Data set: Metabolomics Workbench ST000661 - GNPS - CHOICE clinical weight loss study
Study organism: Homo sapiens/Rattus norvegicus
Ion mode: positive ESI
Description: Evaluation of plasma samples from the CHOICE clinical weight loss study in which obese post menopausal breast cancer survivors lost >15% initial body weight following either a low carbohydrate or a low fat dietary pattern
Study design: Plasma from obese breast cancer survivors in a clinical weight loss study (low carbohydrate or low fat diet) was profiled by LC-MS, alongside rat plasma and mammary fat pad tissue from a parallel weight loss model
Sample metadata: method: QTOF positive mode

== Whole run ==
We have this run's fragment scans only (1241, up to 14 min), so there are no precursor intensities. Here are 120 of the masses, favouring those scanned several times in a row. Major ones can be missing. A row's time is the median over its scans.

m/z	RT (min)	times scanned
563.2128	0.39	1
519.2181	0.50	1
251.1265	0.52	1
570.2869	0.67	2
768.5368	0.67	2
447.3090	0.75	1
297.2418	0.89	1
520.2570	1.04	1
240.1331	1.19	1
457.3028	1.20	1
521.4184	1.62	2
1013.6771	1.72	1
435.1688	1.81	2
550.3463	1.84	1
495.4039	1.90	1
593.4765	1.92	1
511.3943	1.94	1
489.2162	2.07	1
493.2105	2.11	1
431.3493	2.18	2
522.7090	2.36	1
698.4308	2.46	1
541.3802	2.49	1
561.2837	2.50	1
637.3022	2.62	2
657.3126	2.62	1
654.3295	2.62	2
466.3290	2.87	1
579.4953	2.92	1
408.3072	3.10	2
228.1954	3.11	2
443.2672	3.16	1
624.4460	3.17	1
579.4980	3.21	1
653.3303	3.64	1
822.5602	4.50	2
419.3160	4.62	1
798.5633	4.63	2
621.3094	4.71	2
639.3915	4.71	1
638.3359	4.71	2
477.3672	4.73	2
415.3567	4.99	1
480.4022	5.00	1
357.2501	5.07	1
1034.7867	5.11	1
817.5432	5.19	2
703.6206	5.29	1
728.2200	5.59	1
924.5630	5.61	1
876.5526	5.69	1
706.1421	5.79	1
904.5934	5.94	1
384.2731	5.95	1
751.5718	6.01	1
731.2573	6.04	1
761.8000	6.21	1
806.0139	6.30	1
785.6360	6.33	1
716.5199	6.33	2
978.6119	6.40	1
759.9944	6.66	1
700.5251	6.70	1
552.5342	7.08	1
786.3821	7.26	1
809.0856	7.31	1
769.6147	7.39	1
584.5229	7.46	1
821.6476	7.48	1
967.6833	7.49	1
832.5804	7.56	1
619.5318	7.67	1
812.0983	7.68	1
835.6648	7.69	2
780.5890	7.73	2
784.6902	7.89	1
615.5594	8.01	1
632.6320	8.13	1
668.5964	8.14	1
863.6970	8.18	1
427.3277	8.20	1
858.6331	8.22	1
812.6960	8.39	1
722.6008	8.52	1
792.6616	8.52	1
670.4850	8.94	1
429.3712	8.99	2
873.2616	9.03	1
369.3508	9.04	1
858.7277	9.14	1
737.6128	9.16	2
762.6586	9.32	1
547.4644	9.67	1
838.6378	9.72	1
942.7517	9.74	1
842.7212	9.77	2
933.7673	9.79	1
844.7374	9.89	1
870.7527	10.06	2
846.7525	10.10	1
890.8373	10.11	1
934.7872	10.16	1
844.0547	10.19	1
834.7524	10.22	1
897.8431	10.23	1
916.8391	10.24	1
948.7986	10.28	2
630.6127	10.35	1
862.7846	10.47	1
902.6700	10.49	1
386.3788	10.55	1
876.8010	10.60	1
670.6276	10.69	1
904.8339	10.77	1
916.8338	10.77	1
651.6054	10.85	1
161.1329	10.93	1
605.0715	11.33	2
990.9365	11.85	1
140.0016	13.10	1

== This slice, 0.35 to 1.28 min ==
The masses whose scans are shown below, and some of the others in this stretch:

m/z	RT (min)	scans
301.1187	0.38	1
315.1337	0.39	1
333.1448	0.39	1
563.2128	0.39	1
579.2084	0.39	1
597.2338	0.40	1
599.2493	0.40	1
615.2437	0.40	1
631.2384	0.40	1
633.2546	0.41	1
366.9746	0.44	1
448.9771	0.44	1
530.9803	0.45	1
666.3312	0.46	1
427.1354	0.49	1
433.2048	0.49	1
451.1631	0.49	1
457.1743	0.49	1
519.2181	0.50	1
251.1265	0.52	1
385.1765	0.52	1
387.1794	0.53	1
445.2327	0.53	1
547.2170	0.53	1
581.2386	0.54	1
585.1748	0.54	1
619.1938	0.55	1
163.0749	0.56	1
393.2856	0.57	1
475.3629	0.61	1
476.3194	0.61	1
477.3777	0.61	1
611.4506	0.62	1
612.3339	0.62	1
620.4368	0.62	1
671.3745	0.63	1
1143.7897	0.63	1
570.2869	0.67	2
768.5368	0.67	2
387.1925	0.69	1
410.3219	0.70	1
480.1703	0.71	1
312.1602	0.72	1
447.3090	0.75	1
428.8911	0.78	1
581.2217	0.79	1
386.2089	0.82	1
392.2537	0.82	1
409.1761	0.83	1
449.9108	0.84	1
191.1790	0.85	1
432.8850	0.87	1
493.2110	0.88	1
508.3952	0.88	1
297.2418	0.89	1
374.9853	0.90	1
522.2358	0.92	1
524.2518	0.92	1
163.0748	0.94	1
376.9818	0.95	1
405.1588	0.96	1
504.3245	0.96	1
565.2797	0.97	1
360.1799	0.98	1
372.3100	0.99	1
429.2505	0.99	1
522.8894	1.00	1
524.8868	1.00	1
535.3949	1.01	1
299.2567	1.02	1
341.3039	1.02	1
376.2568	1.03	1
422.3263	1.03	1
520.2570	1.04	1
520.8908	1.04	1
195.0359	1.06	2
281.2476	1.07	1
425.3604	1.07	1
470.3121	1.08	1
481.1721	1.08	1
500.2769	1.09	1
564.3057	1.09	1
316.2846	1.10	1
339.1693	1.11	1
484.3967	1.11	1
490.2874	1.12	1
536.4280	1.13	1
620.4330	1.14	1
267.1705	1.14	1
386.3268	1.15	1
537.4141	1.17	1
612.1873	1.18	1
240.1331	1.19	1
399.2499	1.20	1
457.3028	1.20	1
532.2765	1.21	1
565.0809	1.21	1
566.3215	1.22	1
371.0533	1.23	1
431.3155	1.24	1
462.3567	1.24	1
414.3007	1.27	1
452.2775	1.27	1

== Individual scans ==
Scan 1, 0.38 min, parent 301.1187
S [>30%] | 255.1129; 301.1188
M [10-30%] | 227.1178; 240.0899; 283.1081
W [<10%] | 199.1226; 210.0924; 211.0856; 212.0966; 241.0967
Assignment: Ion formula C16H17N2O4+; adduct and structure open. Possibly formed in the source.

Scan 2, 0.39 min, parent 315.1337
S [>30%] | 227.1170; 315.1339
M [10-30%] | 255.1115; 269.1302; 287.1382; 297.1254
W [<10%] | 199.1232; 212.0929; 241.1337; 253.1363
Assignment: Fragment formulas: 297.1254 C17H17N2O3+, 269.1302 C16H17N2O2+, 255.1115 C15H15N2O2+, 227.1170 C14H15N2O+. Ion formula C17H19N2O4+; adduct and structure open. Class: Tetrapyrroles and derivatives. Possibly formed in the source.

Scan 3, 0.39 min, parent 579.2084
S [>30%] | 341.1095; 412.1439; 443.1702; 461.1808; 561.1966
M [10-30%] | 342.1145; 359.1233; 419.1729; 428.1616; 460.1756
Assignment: Candidate ion formulas, none certain: C32H32N2NaO7+ 0.34; C29H31N4O9+ 0.09. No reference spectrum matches.

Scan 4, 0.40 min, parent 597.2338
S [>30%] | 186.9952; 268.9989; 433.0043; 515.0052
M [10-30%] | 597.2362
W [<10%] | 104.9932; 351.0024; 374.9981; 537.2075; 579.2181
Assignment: Tentative composition C33H33N4O7+. Another ion of the same compound would help confirm this. Some main peaks are unassigned, so the spectrum may be mixed.

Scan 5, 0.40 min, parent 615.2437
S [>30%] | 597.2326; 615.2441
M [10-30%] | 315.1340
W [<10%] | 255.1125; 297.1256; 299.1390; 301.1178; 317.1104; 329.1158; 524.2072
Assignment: Assigned product ions: 597.2326 C33H33N4O7+, 524.2072 C32H30NO6+, 315.1340 C17H19N2O4+, 299.1390 C17H19N2O3+. C33H35N4O8+; most likely C33H34N4O8 as [M+H]+. No structure assigned. Class: Tetrapyrroles and derivatives.

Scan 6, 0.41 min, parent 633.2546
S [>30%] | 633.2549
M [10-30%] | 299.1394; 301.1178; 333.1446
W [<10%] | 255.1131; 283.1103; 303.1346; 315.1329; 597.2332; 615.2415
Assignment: Fragment formulas: 597.2332 C33H33N4O7+, 333.1446 C17H21N2O5+, 315.1329 C17H19N2O4+, 301.1178 C16H17N2O4+, 299.1394 C17H19N2O3+, 255.1131 C15H15N2O2+. C33H37N4O9+; most likely C33H36N4O9 as [M+H]+. No structure assigned. Class: Tetrapyrroles and derivatives.

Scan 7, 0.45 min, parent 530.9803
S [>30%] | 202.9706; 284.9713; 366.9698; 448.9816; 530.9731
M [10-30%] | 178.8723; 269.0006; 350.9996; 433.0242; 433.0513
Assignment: Reads as inorganic or metal-containing ion.

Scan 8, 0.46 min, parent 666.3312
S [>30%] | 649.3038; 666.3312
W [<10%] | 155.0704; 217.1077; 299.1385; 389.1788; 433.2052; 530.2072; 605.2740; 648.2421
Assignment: C30H52NO15+; most likely C30H48O15 as [M+NH4]+. No structure assigned. Class: Carboxylic acids and derivatives.
Possible structures for C30H48O15 [M+NH4]+ (probability):
- O=C1CCCCC(=O)OCCOCCOC(=O)CCCCC(=O)OCCOCCOC(=O)CCCCC(=O)OCCOCCO1 (in silico), p=0.20
- not listed, p=0.80

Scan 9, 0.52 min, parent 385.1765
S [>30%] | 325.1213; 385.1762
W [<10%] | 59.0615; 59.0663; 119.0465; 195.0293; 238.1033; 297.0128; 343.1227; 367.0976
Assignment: Tentative composition C21H30KO4+. Another ion of the same compound would help confirm this.

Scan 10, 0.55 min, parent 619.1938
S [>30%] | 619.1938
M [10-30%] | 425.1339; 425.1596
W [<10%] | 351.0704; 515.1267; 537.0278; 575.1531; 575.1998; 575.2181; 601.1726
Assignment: Tentative composition C33H32KN4O6+. Another ion of the same compound would help confirm this.

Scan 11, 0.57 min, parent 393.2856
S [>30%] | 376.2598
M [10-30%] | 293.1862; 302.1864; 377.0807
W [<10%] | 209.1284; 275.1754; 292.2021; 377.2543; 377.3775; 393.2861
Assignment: Ion formula C21H37N4O3+; adduct and structure open. Class: Benzene and substituted derivatives.

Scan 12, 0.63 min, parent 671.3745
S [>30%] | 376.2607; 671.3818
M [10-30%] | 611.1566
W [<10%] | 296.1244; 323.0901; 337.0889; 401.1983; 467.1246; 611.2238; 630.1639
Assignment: Fragments: 401.1983 C23H29O6+, 337.0889 C14H18NaO8+. Tentative composition C36H56NaO10+.

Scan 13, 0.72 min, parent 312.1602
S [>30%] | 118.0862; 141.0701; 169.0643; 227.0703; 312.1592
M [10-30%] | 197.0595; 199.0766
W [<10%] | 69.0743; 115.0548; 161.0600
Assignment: Fragment formulas: 227.0703 C14H11O3+, 199.0766 C13H11O2+, 197.0595 C13H9O2+, 169.0643 C12H9O+, 141.0701 C11H9+, 118.0862 C5H12NO2+. [M+H]+ of C19H21NO3, probably Piperettine, O=C(C=CC=CC=Cc1ccc2c(c1)OCO2)N1CCCCC1. Class: Benzodioxoles.
Possible structures for C19H21NO3 [M+H]+ (probability):
- Piperettine, O=C(C=CC=CC=Cc1ccc2c(c1)OCO2)N1CCCCC1, p=0.71
- not listed, p=0.29

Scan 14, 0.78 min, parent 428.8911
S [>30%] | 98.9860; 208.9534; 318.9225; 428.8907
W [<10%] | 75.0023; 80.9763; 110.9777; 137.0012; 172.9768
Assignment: C9H16Cl6O4P+; most likely C9H15Cl6O4P as [M+H]+. No structure assigned. Class: Organic phosphoric acids and derivatives.
Possible structures for C9H15Cl6O4P [M+H]+ (probability):
- Tris(1,3-dichloro-2-propyl) phosphate, O=P(OC(CCl)CCl)(OC(CCl)CCl)OC(CCl)CCl, p=0.11
- not listed, p=0.89

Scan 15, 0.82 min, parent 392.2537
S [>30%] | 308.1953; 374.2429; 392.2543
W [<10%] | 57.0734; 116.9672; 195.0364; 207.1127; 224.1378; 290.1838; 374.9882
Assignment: C21H34N3O4+; most likely C21H33N3O4 as [M+H]+. No structure assigned. Class: Benzene and substituted derivatives.
Possible structures for C21H33N3O4 [M+H]+ (probability):
- CC(C)(C)C(=O)Nc1cc(NC(=O)C(C)(C)C)c(O)c(NC(=O)C(C)(C)C)c1 (in silico), p=0.04
- CC(C)CC(=O)Nc1cc(NC(=O)CC(C)C)c(O)c(NC(=O)CC(C)C)c1 (in silico), p=0.04
- CCCCC(=O)Nc1cc(NC(=O)CCCC)c(O)c(NC(=O)CCCC)c1 (in silico), p=0.03
- not listed, p=0.89

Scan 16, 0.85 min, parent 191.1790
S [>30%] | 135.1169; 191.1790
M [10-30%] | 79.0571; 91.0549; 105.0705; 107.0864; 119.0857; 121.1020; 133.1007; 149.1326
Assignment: Peaks explained: 135.1169 C10H15+, 121.1020 C9H13+, 119.0857 C9H11+, 91.0549 C7H7+. Ion formula C14H23+; adduct and structure open.

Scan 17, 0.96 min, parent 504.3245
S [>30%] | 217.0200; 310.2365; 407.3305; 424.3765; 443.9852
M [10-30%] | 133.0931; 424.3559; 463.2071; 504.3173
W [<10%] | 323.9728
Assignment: No formula scored well. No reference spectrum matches.

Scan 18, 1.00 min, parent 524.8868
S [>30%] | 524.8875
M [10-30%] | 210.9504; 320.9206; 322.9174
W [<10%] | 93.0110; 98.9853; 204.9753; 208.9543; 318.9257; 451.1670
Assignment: Reads as inorganic or metal-containing ion.

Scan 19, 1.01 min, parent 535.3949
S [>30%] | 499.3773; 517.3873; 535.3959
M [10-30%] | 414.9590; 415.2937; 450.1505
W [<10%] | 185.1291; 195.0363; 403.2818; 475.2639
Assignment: Neutral losses: H2O to 517.3873, 2 H2O to 499.3773. Tentative composition C30H56NaO6+.

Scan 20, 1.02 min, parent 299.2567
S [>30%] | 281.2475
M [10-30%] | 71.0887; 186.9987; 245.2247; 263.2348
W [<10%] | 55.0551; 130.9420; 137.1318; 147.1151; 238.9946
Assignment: Neutral losses: H2O to 281.2475, 3 H2O to 245.2247. Small ions: 137.1318 C10H17+, 55.0551 C4H7+. Candidate ion formulas, none certain: C18H35O3+ 0.92. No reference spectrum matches.

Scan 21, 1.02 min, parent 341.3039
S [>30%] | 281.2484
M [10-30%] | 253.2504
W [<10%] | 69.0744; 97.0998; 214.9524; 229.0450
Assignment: Candidate ion formulas, none certain: C21H41O3+ 0.49. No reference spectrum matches.

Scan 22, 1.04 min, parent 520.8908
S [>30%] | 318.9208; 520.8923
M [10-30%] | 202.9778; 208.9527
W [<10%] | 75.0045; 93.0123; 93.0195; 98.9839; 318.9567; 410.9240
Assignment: Reads as inorganic or metal-containing ion.

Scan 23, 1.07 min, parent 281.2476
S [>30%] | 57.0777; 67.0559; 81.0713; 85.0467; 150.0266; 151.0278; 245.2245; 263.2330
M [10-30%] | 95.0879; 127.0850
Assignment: Tentative composition C18H33O2+. This scan alone may not settle the call. Some main peaks are unassigned, so the spectrum may be mixed.

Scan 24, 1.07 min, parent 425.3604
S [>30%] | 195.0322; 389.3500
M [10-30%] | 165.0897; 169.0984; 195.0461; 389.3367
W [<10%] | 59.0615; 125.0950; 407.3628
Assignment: Tentative composition C26H49O4+. This scan alone may not settle the call.

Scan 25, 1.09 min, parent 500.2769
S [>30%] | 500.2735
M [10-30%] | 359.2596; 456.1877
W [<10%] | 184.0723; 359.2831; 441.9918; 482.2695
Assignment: The ion is best explained as C25H43NO7P+.

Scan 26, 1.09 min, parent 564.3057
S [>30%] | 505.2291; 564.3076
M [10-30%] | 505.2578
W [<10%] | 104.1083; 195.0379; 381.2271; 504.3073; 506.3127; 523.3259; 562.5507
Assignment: Tentative composition C28H48NNaO7P+. This scan alone may not settle the call.

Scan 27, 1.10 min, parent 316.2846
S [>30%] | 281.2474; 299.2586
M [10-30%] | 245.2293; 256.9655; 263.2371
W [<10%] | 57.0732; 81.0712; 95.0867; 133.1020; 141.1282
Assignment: C18H38NO3+; most likely C18H34O3 as [M+NH4]+. No structure assigned.
Possible structures for C18H34O3 [M+NH4]+ (probability):
- 10-Oxooctadecanoic acid, CCCCCCCCC(=O)CCCCCCCCC(=O)O, p=0.19
- FA 18:1+1O, CCCCCCCCC1OC1CCCCCCCC(=O)O, p=0.13
- 9-Oxooctadecanoic acid, CCCCCCCCCC(=O)CCCCCCCC(=O)O, p=0.10
- 8-oxo-octadecanoic acid, CCCCCCCCCCC(=O)CCCCCCC(=O)O, p=0.03
- 12-Oxooctadecanoic acid, CCCCCCC(=O)CCCCCCCCCCC(=O)O, p=0.03
- not listed, p=0.52

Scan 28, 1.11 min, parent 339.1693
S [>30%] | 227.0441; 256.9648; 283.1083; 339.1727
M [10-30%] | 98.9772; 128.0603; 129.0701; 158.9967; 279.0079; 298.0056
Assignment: Neutral losses: C4H8 to 283.1083. Small ions: 129.0701 C10H9+. No formula scored well. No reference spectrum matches.

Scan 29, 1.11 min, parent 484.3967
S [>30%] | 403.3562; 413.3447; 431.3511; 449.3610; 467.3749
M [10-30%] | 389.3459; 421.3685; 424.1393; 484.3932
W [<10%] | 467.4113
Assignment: Neutral losses: H2O + NH3 to 449.3610. Fragments: 467.3749 C28H51O5+, 449.3610 C28H49O4+, 431.3511 C28H47O3+, 403.3562 C27H47O2+. Tentative composition C28H54NO5+.

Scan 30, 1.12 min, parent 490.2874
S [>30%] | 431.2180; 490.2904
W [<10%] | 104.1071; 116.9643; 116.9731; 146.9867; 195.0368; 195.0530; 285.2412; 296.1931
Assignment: Peaks explained: 431.2180 C19H37NaO7P+, 285.2412 C17H33O3+, 104.1071 C5H14NO+. A weak lead: LPC 14:0, C22H46NO7P, [M+Na]+.

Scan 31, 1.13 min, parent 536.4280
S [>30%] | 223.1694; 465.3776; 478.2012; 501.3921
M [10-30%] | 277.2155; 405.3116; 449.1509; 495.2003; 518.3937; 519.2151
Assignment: Neutral losses: H2O + NH3 to 501.3921. Tentative composition C32H58NO5+. This scan alone may not settle the call.

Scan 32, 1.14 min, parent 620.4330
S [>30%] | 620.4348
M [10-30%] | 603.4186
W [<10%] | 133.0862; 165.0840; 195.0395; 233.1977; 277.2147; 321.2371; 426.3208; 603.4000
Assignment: Ion formula C32H62NO10+; adduct and structure open. This scan alone may not settle the call.

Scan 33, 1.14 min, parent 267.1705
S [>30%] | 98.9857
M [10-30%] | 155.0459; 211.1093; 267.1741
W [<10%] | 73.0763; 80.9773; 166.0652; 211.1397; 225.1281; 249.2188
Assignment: Neutral losses: C4H8 to 211.1093. Small ions: 73.0763 C3H9N2+. No formula scored well. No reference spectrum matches.

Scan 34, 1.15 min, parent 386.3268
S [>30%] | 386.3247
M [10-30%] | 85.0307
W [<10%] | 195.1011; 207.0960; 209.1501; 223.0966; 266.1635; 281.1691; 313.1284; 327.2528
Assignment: Neutral losses: C3H9N to 327.2528. Tentative composition C22H44NO4+. This scan alone may not settle the call.

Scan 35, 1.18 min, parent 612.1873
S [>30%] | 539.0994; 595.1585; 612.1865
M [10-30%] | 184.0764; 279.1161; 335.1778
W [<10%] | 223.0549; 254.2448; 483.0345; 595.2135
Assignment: Candidate ion formulas, none certain: C22H34N3O17+ 0.44; C34H30NO10+ 0.23. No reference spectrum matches.

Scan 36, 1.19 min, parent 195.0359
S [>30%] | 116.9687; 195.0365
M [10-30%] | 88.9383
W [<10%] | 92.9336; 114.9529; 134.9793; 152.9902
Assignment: Reads as inorganic or metal-containing ion.

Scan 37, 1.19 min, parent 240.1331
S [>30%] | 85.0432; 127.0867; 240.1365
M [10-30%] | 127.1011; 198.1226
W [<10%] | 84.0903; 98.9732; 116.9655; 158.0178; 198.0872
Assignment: Neutral losses: C2H2O to 198.1226, C3H6 to 198.0872. No formula scored well. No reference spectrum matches.

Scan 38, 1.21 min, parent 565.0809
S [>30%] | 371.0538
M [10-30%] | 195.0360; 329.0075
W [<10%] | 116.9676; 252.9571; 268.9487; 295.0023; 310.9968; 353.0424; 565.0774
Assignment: Candidate ion formulas, none certain: C27H22N2O8PS+ 0.10. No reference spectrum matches.

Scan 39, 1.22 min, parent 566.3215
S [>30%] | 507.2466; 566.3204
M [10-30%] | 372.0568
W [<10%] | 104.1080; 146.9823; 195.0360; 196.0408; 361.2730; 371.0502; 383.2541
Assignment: Fragment formulas: 507.2466 C25H41NaO7P+, 146.9823 C2H5NaO4P+. C28H50NNaO7P+; most likely C28H50NO7P as [M+Na]+. No structure assigned. Class: Glycerophospholipids.

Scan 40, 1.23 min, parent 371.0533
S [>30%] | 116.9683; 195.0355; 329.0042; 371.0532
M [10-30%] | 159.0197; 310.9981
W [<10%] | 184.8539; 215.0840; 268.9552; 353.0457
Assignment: Reads as metal adduct ion.

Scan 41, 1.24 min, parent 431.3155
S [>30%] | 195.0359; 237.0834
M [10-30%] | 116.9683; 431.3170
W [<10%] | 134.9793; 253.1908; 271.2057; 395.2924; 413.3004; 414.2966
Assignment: Tentative composition C27H43O4+. This spectrum alone may not be enough to confirm it. Some main peaks are unassigned, so the spectrum may be mixed.

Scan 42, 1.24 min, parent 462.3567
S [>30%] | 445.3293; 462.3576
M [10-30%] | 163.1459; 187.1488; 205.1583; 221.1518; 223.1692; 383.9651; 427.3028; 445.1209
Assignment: Fragment formulas: 445.3293 C28H45O4+, 223.1692 C14H23O2+, 205.1583 C14H21O+, 187.1488 C14H19+. Tentative composition C28H48NO4+.

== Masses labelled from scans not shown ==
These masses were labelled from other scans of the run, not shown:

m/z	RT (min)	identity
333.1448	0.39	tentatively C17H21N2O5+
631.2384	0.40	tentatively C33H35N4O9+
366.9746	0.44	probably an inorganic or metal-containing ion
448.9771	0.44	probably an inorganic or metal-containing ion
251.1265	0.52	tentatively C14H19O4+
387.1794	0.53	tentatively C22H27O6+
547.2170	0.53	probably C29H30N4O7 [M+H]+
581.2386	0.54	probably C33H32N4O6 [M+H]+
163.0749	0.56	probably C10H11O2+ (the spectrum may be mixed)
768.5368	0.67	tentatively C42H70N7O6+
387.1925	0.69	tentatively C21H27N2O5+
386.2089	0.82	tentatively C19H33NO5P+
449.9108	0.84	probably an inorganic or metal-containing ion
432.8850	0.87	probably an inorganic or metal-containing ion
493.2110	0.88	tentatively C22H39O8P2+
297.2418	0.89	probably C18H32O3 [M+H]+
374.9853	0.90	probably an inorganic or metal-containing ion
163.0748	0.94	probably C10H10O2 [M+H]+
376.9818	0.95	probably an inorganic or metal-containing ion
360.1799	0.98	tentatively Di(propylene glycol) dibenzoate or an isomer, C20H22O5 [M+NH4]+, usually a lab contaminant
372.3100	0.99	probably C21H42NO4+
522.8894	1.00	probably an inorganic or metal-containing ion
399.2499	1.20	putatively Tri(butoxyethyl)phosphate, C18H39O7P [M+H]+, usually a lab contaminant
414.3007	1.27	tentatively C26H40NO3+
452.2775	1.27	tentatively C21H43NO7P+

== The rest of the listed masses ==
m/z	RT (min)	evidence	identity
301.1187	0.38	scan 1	C16H17N2O4+
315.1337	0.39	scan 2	C17H19N2O4+
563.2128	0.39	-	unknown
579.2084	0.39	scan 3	unknown
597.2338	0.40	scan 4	tentatively C33H33N4O7+ (the spectrum may be mixed)
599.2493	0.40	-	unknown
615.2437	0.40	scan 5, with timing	probably [M+H-H2O]+ of the molecule that gives 633.2546 (C33H36N4O9)
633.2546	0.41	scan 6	probably C33H36N4O9 [M+H]+
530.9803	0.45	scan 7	probably an inorganic or metal-containing ion
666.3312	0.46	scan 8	probably C30H48O15 [M+NH4]+
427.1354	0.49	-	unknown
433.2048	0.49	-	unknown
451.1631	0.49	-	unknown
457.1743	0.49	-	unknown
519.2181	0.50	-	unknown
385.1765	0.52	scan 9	tentatively C21H30KO4+
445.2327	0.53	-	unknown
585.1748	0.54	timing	probably [M+K]+ of the molecule that gives 547.2170 (C29H30N4O7)
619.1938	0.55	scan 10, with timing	probably [M+K]+ of the molecule that gives 581.2386 (C33H32N4O6)
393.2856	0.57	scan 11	C21H37N4O3+
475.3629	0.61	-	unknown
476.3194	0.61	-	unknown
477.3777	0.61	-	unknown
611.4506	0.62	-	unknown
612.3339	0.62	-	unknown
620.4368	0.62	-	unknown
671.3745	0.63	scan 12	tentatively C36H56NaO10+
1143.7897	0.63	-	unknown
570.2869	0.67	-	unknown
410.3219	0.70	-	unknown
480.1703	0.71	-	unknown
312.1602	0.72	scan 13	likely Piperettine, C19H21NO3 [M+H]+
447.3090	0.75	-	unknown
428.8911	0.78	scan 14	probably C9H15Cl6O4P [M+H]+
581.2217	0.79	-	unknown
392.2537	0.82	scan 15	probably C21H33N3O4 [M+H]+
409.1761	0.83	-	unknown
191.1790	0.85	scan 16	C14H23+
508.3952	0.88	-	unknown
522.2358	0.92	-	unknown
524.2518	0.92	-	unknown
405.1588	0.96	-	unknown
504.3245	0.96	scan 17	unknown
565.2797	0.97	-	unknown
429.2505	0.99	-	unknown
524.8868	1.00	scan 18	probably an inorganic or metal-containing ion
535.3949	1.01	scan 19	tentatively C30H56NaO6+
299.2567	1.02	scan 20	unknown
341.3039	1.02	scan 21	unknown
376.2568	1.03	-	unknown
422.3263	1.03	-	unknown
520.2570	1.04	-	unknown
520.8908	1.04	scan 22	probably an inorganic or metal-containing ion
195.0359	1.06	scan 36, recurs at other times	probably an inorganic or metal-containing ion (perhaps background, or a peak's tail)
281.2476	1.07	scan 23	tentatively C18H33O2+ (the spectrum may be mixed)
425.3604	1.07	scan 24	tentatively C26H49O4+
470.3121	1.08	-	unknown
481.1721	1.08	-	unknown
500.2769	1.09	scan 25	C25H43NO7P+
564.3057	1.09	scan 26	tentatively C28H48NNaO7P+
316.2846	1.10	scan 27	probably C18H34O3 [M+NH4]+
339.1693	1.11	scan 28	unknown
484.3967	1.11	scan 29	tentatively C28H54NO5+
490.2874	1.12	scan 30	tentatively LPC 14:0, C22H46NO7P [M+Na]+
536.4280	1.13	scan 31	tentatively C32H58NO5+
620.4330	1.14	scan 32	probably C32H62NO10+
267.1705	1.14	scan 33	unknown
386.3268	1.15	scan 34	tentatively C22H44NO4+
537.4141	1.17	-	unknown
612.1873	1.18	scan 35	unknown
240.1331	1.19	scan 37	unknown
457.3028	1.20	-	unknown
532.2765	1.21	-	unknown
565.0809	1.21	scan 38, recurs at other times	unknown (perhaps background, or a peak's tail)
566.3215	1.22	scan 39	probably C28H50NO7P [M+Na]+
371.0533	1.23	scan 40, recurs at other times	probably a metal adduct ion (perhaps background, or a peak's tail)
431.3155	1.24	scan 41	tentatively C27H43O4+ (the spectrum may be mixed)
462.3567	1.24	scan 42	tentatively C28H48NO4+

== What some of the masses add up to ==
- At 0.41 min, 2 masses probably come from one molecule, C33H36N4O9: 633.2546 [M+H]+ and 615.2437 [M+H-H2O]+.
- At 0.53 min, 2 masses probably come from one molecule, C29H30N4O7: 547.2170 [M+H]+ and 585.1748 [M+K]+.
- At 0.54 min, 2 masses probably come from one molecule, C33H32N4O6: 581.2386 [M+H]+ and 619.1938 [M+K]+.